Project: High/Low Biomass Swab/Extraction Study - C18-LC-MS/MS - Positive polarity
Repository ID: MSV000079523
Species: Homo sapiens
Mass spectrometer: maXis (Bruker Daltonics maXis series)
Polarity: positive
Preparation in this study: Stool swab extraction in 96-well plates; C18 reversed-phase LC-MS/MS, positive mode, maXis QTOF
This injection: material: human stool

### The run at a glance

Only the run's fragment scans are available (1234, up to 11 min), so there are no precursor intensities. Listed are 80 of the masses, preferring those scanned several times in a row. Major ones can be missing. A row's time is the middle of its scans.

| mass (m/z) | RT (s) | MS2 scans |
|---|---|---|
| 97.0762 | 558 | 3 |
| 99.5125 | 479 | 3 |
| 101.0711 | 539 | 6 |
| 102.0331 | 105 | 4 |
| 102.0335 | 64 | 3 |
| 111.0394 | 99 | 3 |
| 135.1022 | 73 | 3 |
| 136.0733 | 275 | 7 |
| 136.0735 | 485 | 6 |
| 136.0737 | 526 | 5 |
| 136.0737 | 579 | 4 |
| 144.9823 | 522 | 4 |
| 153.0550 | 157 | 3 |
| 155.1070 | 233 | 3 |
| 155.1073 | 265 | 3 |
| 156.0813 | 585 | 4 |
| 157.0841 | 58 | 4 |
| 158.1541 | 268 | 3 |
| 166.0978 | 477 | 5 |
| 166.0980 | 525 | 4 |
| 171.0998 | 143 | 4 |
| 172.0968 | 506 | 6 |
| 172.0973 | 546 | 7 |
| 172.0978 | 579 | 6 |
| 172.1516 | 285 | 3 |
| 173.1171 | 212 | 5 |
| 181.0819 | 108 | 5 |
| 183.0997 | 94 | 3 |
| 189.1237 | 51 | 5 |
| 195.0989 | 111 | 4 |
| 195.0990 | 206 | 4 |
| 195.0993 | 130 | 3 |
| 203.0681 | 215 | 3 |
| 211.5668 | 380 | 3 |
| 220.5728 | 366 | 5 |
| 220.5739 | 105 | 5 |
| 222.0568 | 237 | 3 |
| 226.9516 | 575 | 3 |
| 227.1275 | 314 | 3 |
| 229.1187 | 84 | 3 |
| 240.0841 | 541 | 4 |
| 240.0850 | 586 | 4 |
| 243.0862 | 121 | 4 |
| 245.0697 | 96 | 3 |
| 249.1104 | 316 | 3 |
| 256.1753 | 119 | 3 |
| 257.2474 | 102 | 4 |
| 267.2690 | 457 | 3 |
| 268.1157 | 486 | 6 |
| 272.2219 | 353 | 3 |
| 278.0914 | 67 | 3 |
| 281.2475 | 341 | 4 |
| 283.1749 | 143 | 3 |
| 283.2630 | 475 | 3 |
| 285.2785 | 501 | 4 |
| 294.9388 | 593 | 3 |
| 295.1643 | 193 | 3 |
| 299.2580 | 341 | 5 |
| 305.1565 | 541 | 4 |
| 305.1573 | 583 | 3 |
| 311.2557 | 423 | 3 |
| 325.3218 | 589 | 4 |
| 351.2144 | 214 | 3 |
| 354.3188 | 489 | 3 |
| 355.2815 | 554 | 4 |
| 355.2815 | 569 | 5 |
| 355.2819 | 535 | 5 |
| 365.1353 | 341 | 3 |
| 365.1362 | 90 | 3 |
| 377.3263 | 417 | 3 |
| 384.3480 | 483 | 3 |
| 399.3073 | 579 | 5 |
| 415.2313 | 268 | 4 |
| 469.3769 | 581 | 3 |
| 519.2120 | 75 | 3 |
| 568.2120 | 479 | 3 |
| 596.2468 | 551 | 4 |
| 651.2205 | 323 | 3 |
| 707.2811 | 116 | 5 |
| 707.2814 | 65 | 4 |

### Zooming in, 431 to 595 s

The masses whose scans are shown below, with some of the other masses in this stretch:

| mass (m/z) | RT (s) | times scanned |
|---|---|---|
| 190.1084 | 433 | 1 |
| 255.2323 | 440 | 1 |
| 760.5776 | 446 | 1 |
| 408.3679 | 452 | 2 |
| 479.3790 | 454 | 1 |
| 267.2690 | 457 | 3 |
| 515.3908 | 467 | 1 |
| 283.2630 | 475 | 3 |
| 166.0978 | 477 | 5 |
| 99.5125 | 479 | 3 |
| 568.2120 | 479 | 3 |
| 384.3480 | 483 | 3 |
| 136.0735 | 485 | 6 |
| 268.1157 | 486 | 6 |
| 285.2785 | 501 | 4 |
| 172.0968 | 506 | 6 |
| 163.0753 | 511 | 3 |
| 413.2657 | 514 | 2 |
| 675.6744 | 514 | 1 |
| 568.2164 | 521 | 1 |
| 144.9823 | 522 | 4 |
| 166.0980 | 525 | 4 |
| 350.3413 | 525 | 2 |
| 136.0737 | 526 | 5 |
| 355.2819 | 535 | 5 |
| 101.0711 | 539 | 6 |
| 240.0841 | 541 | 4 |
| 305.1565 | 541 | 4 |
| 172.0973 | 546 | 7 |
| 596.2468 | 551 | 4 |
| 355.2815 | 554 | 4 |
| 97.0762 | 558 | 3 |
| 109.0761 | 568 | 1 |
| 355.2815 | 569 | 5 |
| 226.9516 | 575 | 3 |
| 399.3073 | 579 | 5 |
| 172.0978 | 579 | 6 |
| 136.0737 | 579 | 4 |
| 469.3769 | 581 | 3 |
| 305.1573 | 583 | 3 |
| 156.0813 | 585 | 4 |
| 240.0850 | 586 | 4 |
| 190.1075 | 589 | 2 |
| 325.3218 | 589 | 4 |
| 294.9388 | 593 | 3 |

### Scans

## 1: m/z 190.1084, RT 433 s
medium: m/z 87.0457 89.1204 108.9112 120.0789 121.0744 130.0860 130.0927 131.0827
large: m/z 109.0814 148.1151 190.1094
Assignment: Best ion formula, uncertain: C8H16NO4+. A better scan would help confirm this.

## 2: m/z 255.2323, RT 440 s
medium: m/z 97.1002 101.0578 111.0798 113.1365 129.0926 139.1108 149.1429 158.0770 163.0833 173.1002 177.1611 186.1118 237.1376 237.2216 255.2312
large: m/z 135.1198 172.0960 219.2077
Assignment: Mass differences fit H2O to 237.2216. Fragments with one fitting formula: 129.0926 C7H13O2+, 97.1002 C7H13+.

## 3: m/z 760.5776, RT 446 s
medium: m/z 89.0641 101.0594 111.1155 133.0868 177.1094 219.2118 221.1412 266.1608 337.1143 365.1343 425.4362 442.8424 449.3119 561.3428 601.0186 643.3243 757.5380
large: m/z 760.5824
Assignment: Best ion formula, uncertain: C38H82NO13+. A better scan would help confirm this.

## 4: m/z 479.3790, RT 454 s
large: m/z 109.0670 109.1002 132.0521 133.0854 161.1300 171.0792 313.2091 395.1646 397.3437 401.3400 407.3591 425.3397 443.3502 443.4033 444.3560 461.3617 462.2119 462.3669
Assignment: Best ion formula, uncertain: C29H51O5+. A better scan would help confirm this.

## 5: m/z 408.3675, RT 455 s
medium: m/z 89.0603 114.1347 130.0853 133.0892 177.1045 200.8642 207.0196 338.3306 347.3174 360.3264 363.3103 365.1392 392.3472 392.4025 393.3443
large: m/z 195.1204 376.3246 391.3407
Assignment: The ion is C22H50NO5+. A better scan would help confirm this. Some main peaks are unassigned, so the spectrum may be mixed.

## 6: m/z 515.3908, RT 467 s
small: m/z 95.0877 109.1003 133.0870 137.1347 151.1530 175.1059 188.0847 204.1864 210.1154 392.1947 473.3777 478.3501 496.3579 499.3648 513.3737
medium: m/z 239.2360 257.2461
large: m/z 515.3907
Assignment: Mass differences fit C2H2O to 473.3777.

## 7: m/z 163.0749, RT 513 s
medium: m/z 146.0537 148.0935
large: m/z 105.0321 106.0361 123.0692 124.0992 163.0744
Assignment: Best ion formula, uncertain: C10H11O2+. A better scan would help confirm this.

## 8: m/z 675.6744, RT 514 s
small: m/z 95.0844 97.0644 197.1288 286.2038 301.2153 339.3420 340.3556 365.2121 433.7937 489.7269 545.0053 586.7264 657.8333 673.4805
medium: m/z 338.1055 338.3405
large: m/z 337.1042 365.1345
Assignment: Best ion formula, uncertain: C44H87N2O2+. A better scan would help confirm this.

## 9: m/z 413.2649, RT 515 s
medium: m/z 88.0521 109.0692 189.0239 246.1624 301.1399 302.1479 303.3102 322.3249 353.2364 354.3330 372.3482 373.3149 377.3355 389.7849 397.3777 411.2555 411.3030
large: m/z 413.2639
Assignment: The ion is C24H38NaO4+. This ion alone may not settle the call. Some main peaks are unassigned, so the spectrum may be mixed.

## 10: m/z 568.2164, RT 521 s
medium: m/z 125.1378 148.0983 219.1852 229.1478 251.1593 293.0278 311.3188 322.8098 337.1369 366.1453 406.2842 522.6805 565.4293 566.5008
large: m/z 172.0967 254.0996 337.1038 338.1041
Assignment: No confident match or formula.

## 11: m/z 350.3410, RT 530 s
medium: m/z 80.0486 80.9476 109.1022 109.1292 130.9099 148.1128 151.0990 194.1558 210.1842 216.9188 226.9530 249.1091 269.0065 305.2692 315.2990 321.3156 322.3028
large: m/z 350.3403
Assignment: Fragments with one fitting formula: 148.1128 C10H14N+, 109.1022 C8H13+.

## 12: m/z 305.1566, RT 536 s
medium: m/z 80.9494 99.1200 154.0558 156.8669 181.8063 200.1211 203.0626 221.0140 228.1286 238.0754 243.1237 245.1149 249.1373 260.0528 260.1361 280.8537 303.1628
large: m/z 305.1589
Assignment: Mass differences fit CH3NO to 260.1361.

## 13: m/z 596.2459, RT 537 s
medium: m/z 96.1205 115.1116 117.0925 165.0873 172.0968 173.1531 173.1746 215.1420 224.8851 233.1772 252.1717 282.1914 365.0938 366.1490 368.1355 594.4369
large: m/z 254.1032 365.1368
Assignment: Fragments with one fitting formula: 173.1746 C8H21N4+, 117.0925 C6H13O2+.

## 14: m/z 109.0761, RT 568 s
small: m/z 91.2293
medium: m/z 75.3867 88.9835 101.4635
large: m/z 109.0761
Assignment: Best ion formula, uncertain: C6H9N2+. A better scan would help confirm this.

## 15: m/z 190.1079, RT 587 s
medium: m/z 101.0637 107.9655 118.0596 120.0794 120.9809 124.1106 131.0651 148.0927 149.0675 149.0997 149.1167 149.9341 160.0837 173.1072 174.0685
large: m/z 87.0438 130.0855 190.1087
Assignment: Best ion formula, uncertain: C8H16NO4+.

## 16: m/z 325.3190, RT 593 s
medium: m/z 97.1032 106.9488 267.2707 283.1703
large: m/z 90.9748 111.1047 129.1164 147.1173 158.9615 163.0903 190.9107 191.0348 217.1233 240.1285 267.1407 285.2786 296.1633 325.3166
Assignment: Unassigned.

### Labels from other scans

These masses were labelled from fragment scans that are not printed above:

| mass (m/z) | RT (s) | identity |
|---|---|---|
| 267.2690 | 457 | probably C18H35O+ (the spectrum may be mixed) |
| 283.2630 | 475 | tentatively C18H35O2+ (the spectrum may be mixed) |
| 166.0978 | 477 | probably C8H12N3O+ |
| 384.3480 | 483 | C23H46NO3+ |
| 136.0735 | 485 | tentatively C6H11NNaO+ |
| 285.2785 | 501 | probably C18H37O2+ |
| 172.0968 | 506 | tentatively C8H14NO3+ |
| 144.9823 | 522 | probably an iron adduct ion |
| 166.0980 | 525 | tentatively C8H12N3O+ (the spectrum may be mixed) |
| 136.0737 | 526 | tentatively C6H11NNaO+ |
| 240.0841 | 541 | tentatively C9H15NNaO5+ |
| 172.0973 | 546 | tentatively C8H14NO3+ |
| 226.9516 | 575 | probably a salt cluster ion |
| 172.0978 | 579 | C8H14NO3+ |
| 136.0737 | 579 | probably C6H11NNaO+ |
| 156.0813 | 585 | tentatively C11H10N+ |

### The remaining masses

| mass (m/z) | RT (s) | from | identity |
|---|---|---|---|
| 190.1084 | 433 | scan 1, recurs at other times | tentatively C8H16NO4+ (perhaps background, or a peak's tail) |
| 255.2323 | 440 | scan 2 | not assigned |
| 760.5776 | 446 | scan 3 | tentatively C38H82NO13+ |
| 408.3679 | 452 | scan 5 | probably C22H50NO5+ (the spectrum may be mixed) |
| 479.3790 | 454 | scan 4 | tentatively C29H51O5+ |
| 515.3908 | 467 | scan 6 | not assigned |
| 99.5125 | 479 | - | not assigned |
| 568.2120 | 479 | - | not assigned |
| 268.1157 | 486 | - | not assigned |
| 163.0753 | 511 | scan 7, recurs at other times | tentatively C10H11O2+ (perhaps background, or a peak's tail) |
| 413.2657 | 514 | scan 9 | probably C24H38NaO4+ (the spectrum may be mixed) |
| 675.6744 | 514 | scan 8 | tentatively C44H87N2O2+ |
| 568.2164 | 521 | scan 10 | not assigned |
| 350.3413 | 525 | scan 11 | not assigned |
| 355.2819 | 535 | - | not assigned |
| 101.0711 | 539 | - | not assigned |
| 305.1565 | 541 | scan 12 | not assigned |
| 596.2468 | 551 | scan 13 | not assigned |
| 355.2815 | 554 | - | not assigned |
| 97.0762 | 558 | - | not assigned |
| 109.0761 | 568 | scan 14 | tentatively C6H9N2+ |
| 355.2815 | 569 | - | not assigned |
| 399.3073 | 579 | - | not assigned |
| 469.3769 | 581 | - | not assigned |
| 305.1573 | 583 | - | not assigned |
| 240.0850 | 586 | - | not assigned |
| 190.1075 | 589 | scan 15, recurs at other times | tentatively C8H16NO4+ (perhaps background, or a peak's tail) |
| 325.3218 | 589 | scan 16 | not assigned |
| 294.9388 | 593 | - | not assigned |